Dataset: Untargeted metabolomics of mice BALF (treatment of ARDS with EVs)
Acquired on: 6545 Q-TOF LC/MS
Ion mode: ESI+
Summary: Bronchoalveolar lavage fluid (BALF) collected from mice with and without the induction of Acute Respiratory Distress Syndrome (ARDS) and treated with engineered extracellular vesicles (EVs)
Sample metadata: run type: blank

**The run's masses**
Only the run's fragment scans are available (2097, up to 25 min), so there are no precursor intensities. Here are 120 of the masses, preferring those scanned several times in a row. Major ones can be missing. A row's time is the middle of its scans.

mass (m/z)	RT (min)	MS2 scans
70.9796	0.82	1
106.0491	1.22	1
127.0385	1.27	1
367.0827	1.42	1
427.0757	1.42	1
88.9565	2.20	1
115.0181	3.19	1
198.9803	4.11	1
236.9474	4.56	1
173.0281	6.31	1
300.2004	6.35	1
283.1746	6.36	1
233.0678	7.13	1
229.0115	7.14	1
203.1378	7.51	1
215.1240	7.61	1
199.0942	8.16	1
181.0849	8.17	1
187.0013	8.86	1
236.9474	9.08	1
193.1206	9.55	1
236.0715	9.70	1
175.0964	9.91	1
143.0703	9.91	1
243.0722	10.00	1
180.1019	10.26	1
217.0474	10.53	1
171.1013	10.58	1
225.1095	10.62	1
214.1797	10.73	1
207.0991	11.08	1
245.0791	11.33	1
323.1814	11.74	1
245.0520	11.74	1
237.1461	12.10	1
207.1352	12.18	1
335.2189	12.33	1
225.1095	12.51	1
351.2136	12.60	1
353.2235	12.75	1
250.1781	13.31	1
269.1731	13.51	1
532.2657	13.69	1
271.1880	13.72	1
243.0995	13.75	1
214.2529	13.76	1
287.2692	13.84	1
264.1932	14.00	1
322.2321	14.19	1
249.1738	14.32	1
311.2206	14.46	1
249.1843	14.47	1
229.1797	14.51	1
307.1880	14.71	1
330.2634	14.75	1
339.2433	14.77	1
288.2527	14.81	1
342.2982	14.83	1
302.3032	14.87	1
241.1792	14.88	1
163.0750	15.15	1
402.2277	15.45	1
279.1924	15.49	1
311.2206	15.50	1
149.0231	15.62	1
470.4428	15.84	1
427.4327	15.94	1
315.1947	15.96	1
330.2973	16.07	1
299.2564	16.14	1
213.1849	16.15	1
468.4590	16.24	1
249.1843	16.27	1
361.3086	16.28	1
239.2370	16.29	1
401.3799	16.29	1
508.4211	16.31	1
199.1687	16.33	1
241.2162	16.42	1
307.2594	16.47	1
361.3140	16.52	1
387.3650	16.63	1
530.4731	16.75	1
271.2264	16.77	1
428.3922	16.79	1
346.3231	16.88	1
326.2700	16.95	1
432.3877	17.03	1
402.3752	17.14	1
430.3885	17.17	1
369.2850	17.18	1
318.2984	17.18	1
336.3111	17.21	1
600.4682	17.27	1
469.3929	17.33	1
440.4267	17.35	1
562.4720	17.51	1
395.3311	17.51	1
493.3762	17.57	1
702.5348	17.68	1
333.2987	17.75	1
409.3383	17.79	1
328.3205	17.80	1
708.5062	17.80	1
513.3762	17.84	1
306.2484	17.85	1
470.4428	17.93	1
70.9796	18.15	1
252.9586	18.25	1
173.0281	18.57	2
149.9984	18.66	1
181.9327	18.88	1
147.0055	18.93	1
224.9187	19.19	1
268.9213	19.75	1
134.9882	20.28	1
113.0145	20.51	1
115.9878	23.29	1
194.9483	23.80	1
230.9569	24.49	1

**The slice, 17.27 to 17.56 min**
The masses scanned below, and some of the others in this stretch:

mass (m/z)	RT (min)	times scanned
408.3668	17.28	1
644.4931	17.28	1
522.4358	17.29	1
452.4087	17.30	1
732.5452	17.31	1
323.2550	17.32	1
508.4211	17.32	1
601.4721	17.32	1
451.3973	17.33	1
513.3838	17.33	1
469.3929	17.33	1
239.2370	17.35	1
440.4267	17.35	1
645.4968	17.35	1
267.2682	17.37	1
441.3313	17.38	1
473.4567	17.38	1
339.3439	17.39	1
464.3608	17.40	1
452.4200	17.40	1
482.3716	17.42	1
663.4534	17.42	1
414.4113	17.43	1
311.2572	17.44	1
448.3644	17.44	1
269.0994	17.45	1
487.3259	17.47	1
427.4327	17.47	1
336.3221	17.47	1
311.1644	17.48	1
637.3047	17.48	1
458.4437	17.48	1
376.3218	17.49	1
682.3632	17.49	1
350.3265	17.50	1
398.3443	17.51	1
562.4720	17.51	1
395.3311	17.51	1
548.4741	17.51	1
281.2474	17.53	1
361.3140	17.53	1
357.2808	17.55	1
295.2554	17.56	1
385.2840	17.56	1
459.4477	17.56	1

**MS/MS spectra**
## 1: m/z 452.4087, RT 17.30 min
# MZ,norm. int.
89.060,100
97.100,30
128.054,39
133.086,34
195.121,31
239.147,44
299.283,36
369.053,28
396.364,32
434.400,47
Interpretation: Precursor loses H2O to 434.400. Small ions: 89.060 C4H9O2+. Possible markers: 89.060 (polyethylene glycol unit). No confident formula. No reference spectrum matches.

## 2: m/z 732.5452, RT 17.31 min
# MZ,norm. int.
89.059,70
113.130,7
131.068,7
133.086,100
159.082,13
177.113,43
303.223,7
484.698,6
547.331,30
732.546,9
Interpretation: C36H78NO13+; most likely C36H74O13 as [M+NH4]+. No structure assigned. Estimated probability 0.81. Class: Organooxygen compounds.
Peaks: 89.059 C4H9O2+ | 133.086 C6H13O3+ | 159.082 C11H11O+ | 177.113 C8H17O4+ | 547.331 C24H51O13+ | 732.546 C36H78NO13+ precursor
Candidates for C36H74O13 [M+NH4]+, with the chance of each: CCCCCCCCCCCCOCCOCCOCCOCCOCCOCCOCCOCCOCCOCCOCCOCCO 0.23 | CCCCCCCCCCC(C)OCCOCCOCCOCCOCCOCCOCCOCCOCCOCCOCCOCCO (in silico) 0.04 | none of these 0.73

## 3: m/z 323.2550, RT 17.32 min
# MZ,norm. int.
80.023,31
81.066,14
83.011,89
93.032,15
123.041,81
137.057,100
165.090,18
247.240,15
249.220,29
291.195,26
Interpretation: Small ions: 80.023 C3H2N3+. No confident formula. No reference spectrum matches.

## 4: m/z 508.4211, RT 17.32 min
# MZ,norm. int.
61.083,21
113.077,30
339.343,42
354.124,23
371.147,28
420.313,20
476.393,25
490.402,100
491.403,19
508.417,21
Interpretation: Precursor loses CH4O to 476.393. No confident formula. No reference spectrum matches.

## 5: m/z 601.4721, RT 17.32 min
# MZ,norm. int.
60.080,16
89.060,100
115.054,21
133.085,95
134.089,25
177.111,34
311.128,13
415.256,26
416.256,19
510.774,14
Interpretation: Small ions: 89.060 C4H9O2+, 60.080 C3H10N+. Possible markers: 89.060 (polyethylene glycol unit). No confident formula. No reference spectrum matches.

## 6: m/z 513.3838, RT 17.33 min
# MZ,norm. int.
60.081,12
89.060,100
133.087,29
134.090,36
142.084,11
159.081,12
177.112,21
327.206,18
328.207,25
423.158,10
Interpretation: Small ions: 89.060 C4H9O2+, 60.081 C3H10N+. Possible markers: 89.060 (polyethylene glycol unit). No confident formula. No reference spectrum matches.

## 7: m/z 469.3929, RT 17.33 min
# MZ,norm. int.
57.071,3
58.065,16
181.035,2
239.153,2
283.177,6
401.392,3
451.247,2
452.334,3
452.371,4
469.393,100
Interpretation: Small ions: 58.065 C3H8N+, 57.071 C4H9+. No confident formula. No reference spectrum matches.

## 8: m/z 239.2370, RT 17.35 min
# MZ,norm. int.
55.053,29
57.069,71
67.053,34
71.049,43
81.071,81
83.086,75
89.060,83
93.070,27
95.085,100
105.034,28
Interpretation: Ion formula C16H31O+; adduct and structure open. Estimated probability 1.00.
Peaks: 55.053 C4H7+ | 57.069 C4H9+ | 67.053 C5H7+ | 71.049 C4H7O+ | 81.071 C6H9+ | 83.086 C6H11+ | 93.070 C7H9+ | 95.085 C7H11+

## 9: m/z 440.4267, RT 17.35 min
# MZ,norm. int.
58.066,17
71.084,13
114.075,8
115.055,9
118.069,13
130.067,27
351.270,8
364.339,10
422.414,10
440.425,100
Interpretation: Precursor loses H2O to 422.414. Small ions: 115.055 C9H7+, 58.066 C3H8N+. No confident formula. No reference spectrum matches.

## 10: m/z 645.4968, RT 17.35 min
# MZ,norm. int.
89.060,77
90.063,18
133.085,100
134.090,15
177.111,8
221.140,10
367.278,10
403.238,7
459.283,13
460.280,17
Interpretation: Ion formula probably C32H70NO11+. What was isolated is the M+1 isotope of that ion. Estimated probability 0.56.

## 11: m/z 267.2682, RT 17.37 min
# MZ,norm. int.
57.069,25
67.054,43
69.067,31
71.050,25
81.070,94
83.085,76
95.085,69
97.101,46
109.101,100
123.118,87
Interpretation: Ion formula C18H35O+; adduct and structure open. Estimated probability 1.00. Class: Fatty Acyls.
Peaks: 57.069 C4H9+ | 67.054 C5H7+ | 71.050 C4H7O+ | 81.070 C6H9+ | 83.085 C6H11+ | 95.085 C7H11+ | 97.101 C7H13+ | 109.101 C8H13+ | 123.118 C9H15+

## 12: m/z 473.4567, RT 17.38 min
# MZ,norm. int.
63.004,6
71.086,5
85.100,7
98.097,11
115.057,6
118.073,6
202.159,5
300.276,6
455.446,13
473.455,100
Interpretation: Precursor loses H2O to 455.446. Small ions: 98.097 C6H12N+, 85.100 C6H13+, 71.086 C5H11+. No confident formula. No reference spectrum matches.

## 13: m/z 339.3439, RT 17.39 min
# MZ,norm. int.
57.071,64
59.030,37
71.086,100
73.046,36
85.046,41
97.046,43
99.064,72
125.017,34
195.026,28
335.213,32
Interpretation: Small ions: 71.086 C5H11+, 57.071 C4H9+. No confident formula. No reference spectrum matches.

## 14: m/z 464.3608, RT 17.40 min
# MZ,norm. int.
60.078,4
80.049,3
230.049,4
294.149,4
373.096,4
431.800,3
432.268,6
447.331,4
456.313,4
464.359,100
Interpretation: Precursor loses NH3 to 447.331. No confident formula. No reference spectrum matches.

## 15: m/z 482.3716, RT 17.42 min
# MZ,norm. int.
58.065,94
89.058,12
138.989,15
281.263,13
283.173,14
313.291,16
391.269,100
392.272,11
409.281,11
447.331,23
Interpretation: Ion formula probably C24H52NO8+. The call may need more than this one scan.

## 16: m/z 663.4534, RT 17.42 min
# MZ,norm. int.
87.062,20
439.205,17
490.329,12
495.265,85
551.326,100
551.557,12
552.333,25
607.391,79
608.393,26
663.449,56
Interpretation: [M+H]+ of C42H63O4P, probably Tris(2,4-di-tert-butylphenyl)phosphate, CC(C)(C)c1ccc(OP(=O)(Oc2ccc(C(C)(C)C)cc2C(C)(C)C)Oc2ccc(C(C)(C)C)cc2C(C)(C)C)c(C(C)(C)C)c1. This scan alone may not settle the call. Estimated probability 0.73.
Peaks: 439.205 C26H32O4P+ | 495.265 C30H40O4P+ | 551.326 C34H48O4P+ | 607.391 C38H56O4P+ | 663.449 C42H64O4P+ precursor
Candidates for C42H63O4P [M+H]+, with the chance of each: Tris(2,4-di-tert-butylphenyl)phosphate, CC(C)(C)c1ccc(OP(=O)(Oc2ccc(C(C)(C)C)cc2C(C)(C)C)Oc2ccc(C(C)(C)C)cc2C(C)(C)C)c(C(C)(C)C)c1 0.73 | tris(3,5-ditert-butylphenyl) phosphate, CC(C)(C)c1cc(OP(=O)(Oc2cc(C(C)(C)C)cc(C(C)(C)C)c2)Oc2cc(C(C)(C)C)cc(C(C)(C)C)c2)cc(C(C)(C)C)c1 0.04 | none of these 0.23

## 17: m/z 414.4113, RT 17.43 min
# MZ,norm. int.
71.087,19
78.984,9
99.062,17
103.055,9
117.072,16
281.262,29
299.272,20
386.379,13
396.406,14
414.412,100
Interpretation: Precursor loses C2H4 to 386.379. Small ions: 103.055 C8H7+, 71.087 C5H11+. No confident formula. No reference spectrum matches.

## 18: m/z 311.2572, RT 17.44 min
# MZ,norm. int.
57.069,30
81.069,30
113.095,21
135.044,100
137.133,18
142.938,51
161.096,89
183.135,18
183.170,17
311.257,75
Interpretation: Small ions: 137.133 C10H17+, 57.069 C4H9+. No confident formula. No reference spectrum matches.

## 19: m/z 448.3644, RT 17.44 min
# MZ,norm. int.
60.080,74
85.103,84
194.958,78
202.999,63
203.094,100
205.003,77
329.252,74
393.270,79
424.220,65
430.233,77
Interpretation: Small ions: 60.080 C3H10N+. No confident formula. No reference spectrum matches.

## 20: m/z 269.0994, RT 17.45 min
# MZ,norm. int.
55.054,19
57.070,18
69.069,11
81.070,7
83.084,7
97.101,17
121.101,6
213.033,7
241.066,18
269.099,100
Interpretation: Small ions: 97.101 C7H13+, 81.070 C6H9+, 69.069 C5H9+, 57.070 C4H9+, 55.054 C4H7+. No confident formula. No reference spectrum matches.

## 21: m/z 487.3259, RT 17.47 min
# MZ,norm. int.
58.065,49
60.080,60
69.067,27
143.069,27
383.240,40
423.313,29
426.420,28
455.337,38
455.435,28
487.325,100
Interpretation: Small ions: 60.080 C3H10N+, 58.065 C3H8N+. No confident formula. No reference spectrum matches.

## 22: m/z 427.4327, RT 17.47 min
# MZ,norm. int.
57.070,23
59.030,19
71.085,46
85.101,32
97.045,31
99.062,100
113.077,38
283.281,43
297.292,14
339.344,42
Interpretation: Small ions: 85.101 C6H13+, 71.085 C5H11+, 57.070 C4H9+. No confident formula. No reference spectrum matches.

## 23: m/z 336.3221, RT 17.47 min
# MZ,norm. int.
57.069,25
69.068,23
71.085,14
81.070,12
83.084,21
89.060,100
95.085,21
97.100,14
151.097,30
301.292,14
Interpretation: Small ions: 95.085 C7H11+, 89.060 C4H9O2+, 81.070 C6H9+, 71.085 C5H11+, 57.069 C4H9+. Possible markers: 89.060 (polyethylene glycol unit). No confident formula. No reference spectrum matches.

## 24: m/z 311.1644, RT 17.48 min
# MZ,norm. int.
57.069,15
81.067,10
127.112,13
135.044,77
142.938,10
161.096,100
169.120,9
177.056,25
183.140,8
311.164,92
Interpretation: C20H22O3, [M+H]+: Avobenzone or an isomer (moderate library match). COc1ccc(C(=O)CC(=O)c2ccc(C(C)(C)C)cc2)cc1. (Phenylpropanoids and polyketides > Linear 1,3-diarylpropanoids).
Peaks: 135.044 C8H7O2+ | 161.096 C11H13O+ | 177.056 C10H9O3+ | 311.164 C20H23O3+ precursor

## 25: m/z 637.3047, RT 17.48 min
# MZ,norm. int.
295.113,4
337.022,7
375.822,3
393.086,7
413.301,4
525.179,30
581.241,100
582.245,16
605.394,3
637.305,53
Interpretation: Precursor loses C4H8 to 581.241. No confident formula. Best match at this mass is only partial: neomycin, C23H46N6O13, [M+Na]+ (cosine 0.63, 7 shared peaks).

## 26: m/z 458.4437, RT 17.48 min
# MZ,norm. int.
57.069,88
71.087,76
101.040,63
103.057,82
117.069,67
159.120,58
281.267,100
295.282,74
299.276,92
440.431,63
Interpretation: Precursor loses H2O to 440.431. Small ions: 71.087 C5H11+, 57.069 C4H9+. No confident formula. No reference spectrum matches.

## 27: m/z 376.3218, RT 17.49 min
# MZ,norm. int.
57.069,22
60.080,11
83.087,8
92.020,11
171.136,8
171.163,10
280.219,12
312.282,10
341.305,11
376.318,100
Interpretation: Ion formula probably C24H42NO2+.

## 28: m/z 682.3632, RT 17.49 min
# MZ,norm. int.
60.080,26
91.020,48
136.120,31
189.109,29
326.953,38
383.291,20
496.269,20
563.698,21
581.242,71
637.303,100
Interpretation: Ion formula probably C39H48N5O6+.

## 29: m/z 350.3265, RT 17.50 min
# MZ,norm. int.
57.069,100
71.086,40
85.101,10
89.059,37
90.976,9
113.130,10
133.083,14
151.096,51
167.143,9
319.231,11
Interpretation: C19H44NO4+; most likely C19H40O4 as [M+NH4]+. No structure assigned. Estimated probability 0.75.
Peaks: 57.069 C4H9+ | 71.086 C5H11+ | 85.101 C6H13+ | 151.096 C6H15O4+ | 167.143 C11H19O+
Candidates for C19H40O4 [M+NH4]+, with the chance of each: 2-[2-(2-tridecoxyethoxy)ethoxy]ethanol, CCCCCCCCCCCCCOCCOCCOCCO 0.48 | 2-[2-[2-(2-pentyloctoxy)ethoxy]ethoxy]ethanol, CCCCCCC(CCCCC)COCCOCCOCCO 0.04 | 2-[2-(2-tridecan-6-yloxyethoxy)ethoxy]ethanol, CCCCCCCC(CCCCC)OCCOCCOCCO 0.04 | none of these 0.44

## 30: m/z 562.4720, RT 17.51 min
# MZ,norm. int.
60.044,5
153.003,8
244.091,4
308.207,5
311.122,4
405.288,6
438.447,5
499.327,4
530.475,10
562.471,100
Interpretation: Small ions: 60.044 C2H6NO+. No confident formula. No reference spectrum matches.

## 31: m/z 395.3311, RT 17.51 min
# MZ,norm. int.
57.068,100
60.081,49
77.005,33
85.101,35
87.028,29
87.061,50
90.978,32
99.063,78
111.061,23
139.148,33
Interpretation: Small ions: 139.148 C10H19+, 85.101 C6H13+, 60.081 C3H10N+. No confident formula. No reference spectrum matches.

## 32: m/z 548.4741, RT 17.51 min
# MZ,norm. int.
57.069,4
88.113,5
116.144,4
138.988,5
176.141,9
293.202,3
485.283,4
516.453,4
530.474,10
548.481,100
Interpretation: Small ions: 116.144 C7H18N+, 88.113 C5H14N+, 57.069 C4H9+. No confident formula. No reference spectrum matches.

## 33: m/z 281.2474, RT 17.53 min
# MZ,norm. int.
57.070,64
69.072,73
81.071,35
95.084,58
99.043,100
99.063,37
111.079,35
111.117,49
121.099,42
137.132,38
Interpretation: Ion formula C18H33O2+; adduct and structure open.

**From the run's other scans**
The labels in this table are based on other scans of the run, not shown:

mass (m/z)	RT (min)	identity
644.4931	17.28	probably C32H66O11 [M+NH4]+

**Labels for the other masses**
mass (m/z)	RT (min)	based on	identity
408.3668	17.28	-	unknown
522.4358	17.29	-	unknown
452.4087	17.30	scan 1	unknown
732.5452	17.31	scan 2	probably C36H74O13 [M+NH4]+
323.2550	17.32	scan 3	unknown
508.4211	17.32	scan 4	unknown
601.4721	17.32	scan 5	unknown
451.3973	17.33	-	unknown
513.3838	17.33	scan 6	unknown
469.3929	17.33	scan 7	unknown
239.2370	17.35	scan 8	C16H31O+
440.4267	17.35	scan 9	unknown
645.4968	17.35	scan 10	perhaps an isotope peak of C32H70NO11+
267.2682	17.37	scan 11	C18H35O+
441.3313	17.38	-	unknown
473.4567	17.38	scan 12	unknown
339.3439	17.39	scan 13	unknown
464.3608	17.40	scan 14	unknown
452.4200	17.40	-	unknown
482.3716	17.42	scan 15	tentatively C24H52NO8+
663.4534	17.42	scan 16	likely Tris(2,4-di-tert-butylphenyl)phosphate, C42H63O4P [M+H]+, usually a lab contaminant
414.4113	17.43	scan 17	unknown
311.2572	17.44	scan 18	unknown
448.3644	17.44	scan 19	unknown
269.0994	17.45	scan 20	unknown
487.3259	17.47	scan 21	unknown
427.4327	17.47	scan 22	unknown
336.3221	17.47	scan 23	unknown
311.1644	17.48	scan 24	tentatively Avobenzone or an isomer, C20H22O3 [M+H]+
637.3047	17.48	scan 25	unknown
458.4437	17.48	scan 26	unknown
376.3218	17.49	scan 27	tentatively C24H42NO2+
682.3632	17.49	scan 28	tentatively C39H48N5O6+
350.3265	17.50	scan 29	probably C19H40O4 [M+NH4]+
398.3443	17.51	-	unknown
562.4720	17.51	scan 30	unknown
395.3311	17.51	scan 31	unknown
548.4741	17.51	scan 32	unknown
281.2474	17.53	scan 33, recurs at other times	probably C18H33O2+ (perhaps background, or a peak's tail)
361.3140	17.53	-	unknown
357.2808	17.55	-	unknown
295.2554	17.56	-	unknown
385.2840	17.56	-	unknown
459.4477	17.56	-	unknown